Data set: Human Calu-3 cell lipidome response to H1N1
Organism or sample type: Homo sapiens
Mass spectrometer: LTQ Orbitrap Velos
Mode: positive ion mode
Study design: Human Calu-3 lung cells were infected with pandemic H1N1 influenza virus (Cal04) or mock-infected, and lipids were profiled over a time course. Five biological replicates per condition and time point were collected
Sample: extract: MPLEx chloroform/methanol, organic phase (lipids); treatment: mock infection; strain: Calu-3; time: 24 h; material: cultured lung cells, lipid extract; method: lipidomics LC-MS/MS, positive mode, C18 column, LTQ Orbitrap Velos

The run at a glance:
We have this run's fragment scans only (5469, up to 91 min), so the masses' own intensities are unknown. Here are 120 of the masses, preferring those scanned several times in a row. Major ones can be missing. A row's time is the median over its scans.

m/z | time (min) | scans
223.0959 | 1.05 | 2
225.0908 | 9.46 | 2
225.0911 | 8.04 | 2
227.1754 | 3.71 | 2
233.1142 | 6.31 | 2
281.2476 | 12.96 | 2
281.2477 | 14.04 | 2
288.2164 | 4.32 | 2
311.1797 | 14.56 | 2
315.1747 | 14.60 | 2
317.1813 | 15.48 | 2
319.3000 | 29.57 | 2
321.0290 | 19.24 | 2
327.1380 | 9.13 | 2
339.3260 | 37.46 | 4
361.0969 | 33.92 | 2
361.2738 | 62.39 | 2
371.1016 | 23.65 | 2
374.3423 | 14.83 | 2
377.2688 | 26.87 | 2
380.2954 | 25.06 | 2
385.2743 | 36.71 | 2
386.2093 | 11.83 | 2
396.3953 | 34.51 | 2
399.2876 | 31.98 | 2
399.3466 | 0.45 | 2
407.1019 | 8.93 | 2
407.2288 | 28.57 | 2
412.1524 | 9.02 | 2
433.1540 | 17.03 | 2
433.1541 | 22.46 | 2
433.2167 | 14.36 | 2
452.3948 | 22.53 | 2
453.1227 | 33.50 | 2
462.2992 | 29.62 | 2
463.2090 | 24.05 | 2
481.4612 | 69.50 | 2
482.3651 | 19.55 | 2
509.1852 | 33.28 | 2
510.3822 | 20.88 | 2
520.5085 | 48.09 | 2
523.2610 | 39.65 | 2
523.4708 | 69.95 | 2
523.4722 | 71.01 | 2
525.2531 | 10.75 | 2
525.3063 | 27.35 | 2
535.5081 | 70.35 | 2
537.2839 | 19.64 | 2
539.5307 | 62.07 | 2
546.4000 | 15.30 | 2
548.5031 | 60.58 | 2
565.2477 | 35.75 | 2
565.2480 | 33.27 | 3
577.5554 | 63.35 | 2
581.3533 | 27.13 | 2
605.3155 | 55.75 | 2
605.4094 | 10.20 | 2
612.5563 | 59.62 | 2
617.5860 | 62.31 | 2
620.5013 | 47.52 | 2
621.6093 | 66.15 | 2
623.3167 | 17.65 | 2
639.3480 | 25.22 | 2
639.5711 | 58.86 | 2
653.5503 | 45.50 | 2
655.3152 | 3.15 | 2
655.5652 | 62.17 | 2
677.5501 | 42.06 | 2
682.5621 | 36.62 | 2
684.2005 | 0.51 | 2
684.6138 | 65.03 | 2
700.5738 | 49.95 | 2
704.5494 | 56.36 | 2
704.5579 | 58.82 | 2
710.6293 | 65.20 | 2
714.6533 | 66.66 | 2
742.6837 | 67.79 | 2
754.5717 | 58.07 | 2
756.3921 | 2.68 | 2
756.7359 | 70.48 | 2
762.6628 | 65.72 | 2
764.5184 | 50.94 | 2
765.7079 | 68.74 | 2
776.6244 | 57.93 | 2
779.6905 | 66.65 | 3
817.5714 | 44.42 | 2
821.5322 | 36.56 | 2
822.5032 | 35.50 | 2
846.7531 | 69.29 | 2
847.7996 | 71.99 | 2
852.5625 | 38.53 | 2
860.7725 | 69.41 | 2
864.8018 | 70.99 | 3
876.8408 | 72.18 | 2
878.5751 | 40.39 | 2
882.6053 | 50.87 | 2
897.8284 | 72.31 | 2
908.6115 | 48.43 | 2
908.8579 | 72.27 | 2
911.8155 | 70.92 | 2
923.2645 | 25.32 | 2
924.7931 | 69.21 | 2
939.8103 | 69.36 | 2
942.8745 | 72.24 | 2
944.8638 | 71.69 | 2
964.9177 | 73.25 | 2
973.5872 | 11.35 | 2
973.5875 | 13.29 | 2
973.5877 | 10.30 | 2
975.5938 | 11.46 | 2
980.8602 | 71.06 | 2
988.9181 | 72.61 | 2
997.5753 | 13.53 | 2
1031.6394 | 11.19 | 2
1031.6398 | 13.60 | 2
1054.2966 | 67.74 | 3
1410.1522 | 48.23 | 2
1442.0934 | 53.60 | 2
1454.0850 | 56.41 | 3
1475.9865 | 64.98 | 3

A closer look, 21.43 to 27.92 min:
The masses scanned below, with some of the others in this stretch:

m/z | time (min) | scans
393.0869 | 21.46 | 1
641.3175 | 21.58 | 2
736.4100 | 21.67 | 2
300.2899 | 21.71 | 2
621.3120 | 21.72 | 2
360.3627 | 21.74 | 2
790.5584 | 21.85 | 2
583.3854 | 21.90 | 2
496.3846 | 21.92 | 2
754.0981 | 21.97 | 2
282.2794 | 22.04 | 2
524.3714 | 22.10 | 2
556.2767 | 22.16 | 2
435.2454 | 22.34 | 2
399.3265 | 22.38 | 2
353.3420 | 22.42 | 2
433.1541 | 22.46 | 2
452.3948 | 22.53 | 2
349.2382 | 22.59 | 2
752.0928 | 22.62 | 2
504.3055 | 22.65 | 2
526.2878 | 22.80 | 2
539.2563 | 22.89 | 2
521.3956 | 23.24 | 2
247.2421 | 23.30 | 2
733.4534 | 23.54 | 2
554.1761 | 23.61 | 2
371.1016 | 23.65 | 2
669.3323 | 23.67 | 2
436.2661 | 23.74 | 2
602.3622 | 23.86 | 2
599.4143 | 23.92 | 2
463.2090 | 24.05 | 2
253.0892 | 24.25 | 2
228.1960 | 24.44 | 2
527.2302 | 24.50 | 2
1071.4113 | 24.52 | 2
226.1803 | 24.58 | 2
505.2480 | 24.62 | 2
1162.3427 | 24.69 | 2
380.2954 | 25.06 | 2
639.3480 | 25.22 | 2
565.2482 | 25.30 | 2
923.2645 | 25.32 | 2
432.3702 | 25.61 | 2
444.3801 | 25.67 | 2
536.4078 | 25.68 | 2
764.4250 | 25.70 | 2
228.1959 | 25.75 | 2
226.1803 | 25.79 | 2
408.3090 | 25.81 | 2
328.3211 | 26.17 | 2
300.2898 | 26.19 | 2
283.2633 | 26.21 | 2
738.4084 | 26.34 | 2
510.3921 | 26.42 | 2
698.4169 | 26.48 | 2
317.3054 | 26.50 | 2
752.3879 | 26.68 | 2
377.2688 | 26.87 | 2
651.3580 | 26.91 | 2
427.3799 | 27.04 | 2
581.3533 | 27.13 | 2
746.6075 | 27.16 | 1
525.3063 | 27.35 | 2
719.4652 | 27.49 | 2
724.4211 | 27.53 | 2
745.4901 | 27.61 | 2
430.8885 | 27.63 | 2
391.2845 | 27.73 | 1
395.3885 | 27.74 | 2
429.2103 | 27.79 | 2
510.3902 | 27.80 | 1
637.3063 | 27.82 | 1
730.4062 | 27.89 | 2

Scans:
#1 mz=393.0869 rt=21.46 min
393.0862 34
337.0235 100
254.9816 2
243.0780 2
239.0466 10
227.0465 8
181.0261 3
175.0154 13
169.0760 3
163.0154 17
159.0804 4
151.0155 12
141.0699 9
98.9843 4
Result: Precursor loses C4H8 to 337.0235. Small ions: 141.0699 C11H9+.

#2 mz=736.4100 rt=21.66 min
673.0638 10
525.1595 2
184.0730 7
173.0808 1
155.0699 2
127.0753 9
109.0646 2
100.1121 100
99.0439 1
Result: Small ions: 127.0753 C7H11O2+, 100.1121 C6H14N+. Formula candidates: C35H62NO15+ 0.49.

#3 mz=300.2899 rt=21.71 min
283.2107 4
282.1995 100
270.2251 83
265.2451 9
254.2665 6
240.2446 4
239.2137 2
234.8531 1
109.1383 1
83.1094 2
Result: The ion is C18H38NO2+. Much of the strong signal is not assigned to this ion.

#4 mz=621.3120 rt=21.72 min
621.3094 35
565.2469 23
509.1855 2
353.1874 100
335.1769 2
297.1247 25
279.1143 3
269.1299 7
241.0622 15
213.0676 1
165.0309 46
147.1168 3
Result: Best ion formula, uncertain: C33H51O7P2+.
Candidates for C33H50O7P2 [M+H]+, with the chance of each:
- CC(C)(C)c1ccc(OP2(=O)OCC3(CO2)COP(=O)(c2ccc(C(C)(C)C)cc2C(C)(C)C)OC3)c(C(C)(C)C)c1 (in silico) 14%
- something else 86%
Annotated peaks:
- 621.3094 precursor
- 565.2469 C29H43O7P2+
- 353.1874 C19H30O4P+
- 297.1247 C15H22O4P+
- 269.1299 C14H22O3P+
- 241.0622 C11H14O4P+
- 165.0309 C5H10O4P+

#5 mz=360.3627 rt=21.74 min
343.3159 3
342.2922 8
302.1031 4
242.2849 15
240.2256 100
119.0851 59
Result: The ion is C25H46N+.

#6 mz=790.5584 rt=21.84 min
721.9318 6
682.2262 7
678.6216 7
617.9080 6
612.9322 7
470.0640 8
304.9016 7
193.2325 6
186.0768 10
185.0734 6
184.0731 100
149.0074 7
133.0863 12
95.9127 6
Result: Best ion formula, uncertain: C42H81NO10P+.
Annotated peaks:
- 184.0731 C5H15NO4P+
- 149.0074 C4H5O6+

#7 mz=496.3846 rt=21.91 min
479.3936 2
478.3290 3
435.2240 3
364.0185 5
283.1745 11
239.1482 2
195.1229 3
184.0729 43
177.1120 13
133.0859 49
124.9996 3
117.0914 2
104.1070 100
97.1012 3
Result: Small ions: 133.0859 C6H13O3+, 104.1070 C5H14NO+. Commonly read as 133.0859 (polyethylene glycol unit), 104.1070 (choline), though other structures fit.

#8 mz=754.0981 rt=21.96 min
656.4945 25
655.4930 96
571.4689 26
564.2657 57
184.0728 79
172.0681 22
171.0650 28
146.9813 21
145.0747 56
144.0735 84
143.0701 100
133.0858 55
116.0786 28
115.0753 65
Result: Small ions: 143.0701 C7H11O3+, 133.0858 C6H13O3+, 115.0753 C6H11O2+. Commonly read as 133.0858 (polyethylene glycol unit), though other structures fit.

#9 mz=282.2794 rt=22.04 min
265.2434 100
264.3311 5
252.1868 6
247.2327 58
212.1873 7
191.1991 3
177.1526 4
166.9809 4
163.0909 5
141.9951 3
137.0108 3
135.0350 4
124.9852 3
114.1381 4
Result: The ion is C18H36NO+. A better scan would help confirm this. Much of the strong signal is not assigned to this ion.

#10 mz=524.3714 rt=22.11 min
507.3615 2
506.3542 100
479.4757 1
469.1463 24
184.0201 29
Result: The ion is C26H55NO7P+. A better scan would help confirm this.

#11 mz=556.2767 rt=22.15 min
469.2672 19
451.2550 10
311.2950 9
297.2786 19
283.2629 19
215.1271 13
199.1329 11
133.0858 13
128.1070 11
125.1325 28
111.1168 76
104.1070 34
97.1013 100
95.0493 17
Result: Small ions: 133.0858 C6H13O3+, 128.1070 C7H14NO+, 125.1325 C9H17+, 111.1168 C8H15+, 104.1070 C5H14NO+, 97.1013 C7H13+, 95.0493 C6H7O+. Commonly read as 104.1070 (choline), though other structures fit. Formula candidates: C27H42NO11+ 0.37.

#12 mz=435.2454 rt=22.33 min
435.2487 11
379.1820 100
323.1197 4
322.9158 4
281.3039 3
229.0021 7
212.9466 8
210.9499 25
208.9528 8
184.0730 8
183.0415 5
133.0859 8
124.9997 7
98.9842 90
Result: Precursor loses C4H8 to 379.1820. Small ions: 133.0859 C6H13O3+.

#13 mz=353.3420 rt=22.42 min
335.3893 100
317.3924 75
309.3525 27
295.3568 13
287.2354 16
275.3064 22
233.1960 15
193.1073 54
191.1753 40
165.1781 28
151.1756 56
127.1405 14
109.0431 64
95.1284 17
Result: The ion is C23H45O2+. A better scan would help confirm this.

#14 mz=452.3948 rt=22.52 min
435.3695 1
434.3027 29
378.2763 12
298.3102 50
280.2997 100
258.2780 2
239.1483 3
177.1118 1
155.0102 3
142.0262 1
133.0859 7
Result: Best ion formula, uncertain: C24H54NO6+.

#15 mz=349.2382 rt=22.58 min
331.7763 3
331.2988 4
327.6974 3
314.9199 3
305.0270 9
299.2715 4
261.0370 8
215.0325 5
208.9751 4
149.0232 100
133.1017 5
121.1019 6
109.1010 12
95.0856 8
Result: Ion C21H33O4+, likely [M+H]+ of C21H32O4; structure open. A better scan would help confirm this.
Annotated peaks:
- 149.0232 C8H5O3+
- 133.1017 C10H13+
- 121.1019 C9H13+
- 109.1010 C8H13+
- 95.0856 C7H11+

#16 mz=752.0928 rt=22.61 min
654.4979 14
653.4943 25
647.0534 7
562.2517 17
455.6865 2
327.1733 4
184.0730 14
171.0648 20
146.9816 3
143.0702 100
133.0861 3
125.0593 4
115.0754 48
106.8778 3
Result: Small ions: 143.0702 C7H11O3+, 115.0754 C6H11O2+. Formula candidates: C30H26NO22+ 0.23.

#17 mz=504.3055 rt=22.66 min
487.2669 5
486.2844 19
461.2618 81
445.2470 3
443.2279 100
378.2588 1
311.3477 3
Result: The ion is C23H48NNaO7P+. A better scan would help confirm this. Much of the strong signal is not assigned to this ion.

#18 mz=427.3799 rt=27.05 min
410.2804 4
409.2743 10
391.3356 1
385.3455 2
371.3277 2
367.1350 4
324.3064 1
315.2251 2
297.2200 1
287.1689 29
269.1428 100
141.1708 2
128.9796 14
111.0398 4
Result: The ion is C26H51O4+. A better scan would help confirm this. Much of the strong signal is not assigned to this ion.

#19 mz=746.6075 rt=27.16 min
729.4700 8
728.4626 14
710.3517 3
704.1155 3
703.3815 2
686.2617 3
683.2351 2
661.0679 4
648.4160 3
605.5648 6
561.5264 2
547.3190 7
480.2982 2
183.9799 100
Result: Best ion formula, uncertain: C42H85NO7P+.

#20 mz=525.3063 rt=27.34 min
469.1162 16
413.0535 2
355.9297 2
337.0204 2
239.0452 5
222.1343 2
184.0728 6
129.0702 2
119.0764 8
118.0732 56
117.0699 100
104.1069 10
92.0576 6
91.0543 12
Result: Small ions: 117.0699 C9H9+, 104.1069 C5H14NO+, 91.0543 C7H7+.

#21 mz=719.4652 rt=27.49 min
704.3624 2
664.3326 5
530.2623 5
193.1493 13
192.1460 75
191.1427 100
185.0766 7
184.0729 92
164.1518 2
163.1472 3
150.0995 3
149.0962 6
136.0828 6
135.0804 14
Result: Small ions: 149.0962 C10H13O+, 135.0804 C9H11O+.

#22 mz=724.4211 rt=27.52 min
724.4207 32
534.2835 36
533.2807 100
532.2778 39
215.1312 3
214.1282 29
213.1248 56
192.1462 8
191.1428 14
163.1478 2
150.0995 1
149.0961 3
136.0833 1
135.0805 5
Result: Best ion formula, uncertain: C42H57N3NaO6+. What was isolated is the M+2 isotope of that ion.

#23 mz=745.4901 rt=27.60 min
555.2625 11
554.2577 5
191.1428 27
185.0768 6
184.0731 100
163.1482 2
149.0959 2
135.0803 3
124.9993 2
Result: Formula candidates: C35H75N2O10P2+ 0.33.

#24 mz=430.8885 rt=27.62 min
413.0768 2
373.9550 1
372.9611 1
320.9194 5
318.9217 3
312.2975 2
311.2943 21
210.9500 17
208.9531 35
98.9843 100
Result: Reads as inorganic or metal-containing ion.

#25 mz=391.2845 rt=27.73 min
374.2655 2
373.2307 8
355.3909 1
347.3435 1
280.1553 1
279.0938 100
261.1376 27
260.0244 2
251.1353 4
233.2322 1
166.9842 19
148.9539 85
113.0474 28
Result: Best ion formula, uncertain: C24H39O4+. A better scan would help confirm this. Much of the strong signal is not assigned to this ion.

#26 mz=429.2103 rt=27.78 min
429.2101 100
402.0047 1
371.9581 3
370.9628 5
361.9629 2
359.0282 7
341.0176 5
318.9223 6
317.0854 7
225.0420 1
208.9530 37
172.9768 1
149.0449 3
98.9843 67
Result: Ion C20H38NaO4S2+, likely [M+Na]+ of C20H38O4S2; structure open. This ion alone may not settle the call.
Annotated peaks:
- 429.2101 precursor
- 317.0854 C12H22NaO4S2+
- 149.0449 C6H13S2+

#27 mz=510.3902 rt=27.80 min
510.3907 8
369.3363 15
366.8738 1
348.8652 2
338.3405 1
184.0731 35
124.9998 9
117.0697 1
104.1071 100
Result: Ion C26H57NO6P+, likely [M+H]+ of C26H56NO6P; structure open.
Annotated peaks:
- 510.3907 precursor
- 369.3363 C23H45O3+
- 184.0731 C5H15NO4P+
- 124.9998 C2H6O4P+
- 104.1071 C5H14NO+

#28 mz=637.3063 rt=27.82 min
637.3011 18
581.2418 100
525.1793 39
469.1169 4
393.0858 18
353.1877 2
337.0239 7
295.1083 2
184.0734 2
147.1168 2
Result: Best ion formula, uncertain: C33H51O8P2+. This ion alone may not settle the call.
Annotated peaks:
- 637.3011 precursor
- 581.2418 C29H43O8P2+
- 525.1793 C25H35O8P2+
- 469.1169 C21H27O8P2+
- 393.0858 C15H23O8P2+
- 337.0239 C11H15O8P2+

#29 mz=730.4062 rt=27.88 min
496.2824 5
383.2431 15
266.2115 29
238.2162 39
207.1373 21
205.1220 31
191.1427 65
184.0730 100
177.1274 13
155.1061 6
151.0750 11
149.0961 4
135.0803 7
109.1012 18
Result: Small ions: 135.0803 C9H11O+, 109.1012 C8H13+.

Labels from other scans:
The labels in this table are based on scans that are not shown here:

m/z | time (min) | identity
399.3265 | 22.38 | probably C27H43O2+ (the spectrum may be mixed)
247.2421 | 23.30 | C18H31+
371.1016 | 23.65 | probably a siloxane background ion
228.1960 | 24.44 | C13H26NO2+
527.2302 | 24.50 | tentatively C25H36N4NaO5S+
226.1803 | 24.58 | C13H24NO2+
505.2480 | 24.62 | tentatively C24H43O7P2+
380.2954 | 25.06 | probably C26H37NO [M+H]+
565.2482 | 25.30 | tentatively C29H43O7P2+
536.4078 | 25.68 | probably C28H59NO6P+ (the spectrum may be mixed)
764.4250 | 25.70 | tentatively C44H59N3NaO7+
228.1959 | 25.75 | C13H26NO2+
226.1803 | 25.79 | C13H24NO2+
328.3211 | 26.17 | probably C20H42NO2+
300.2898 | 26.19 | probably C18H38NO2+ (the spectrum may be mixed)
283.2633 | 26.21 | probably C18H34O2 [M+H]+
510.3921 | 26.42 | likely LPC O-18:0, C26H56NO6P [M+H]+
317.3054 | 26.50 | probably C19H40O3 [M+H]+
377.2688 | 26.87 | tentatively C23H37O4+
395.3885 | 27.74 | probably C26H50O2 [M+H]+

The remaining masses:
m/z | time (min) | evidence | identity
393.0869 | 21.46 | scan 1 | unlabelled
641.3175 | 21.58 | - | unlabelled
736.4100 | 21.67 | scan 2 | unlabelled
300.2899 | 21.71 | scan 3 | probably C18H38NO2+ (the spectrum may be mixed)
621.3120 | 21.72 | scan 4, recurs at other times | tentatively C33H51O7P2+ (perhaps background, or a peak's tail)
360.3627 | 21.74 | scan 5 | probably C25H46N+
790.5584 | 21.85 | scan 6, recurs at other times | tentatively C42H81NO10P+ (perhaps background, or a peak's tail)
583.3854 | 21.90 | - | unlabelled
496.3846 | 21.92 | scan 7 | unlabelled
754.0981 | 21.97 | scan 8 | unlabelled
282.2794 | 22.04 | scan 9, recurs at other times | probably C18H36NO+ (the spectrum may be mixed) (perhaps background, or a peak's tail)
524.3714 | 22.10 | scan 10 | probably C26H55NO7P+
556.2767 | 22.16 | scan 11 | unlabelled
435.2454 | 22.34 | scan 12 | unlabelled
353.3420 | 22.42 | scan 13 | probably C23H45O2+
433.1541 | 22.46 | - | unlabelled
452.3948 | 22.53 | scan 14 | tentatively C24H54NO6+
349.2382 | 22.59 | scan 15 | probably C21H32O4 [M+H]+
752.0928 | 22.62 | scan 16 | unlabelled
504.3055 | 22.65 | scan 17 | probably C23H48NNaO7P+ (the spectrum may be mixed)
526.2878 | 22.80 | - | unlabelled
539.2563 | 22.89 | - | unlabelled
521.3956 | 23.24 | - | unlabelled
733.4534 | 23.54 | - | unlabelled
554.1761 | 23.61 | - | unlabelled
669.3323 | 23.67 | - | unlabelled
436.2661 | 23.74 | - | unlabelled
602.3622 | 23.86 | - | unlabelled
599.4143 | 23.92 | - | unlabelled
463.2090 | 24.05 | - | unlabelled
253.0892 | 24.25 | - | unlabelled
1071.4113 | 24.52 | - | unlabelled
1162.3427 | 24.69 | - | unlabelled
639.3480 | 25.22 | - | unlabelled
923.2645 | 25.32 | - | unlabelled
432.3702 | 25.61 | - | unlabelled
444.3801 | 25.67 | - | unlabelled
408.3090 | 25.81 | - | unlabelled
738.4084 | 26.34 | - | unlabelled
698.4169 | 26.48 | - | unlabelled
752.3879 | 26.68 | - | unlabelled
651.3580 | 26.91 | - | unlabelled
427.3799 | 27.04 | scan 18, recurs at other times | probably C26H51O4+ (the spectrum may be mixed) (perhaps background, or a peak's tail)
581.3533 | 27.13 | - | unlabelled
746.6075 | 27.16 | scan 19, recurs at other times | tentatively C42H85NO7P+ (perhaps background, or a peak's tail)
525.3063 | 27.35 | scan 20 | unlabelled
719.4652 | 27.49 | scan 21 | unlabelled
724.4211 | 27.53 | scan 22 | perhaps an isotope peak of C42H57N3NaO6+
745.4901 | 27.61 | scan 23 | unlabelled
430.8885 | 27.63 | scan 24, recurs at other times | probably an inorganic or metal-containing ion (perhaps background, or a peak's tail)
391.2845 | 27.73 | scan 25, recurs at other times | tentatively C24H39O4+ (the spectrum may be mixed) (perhaps background, or a peak's tail)
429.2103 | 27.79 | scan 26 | probably C20H38O4S2 [M+Na]+
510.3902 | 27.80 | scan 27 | probably C26H56NO6P [M+H]+
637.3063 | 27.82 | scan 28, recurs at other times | tentatively C33H51O8P2+ (perhaps background, or a peak's tail)
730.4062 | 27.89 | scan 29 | unlabelled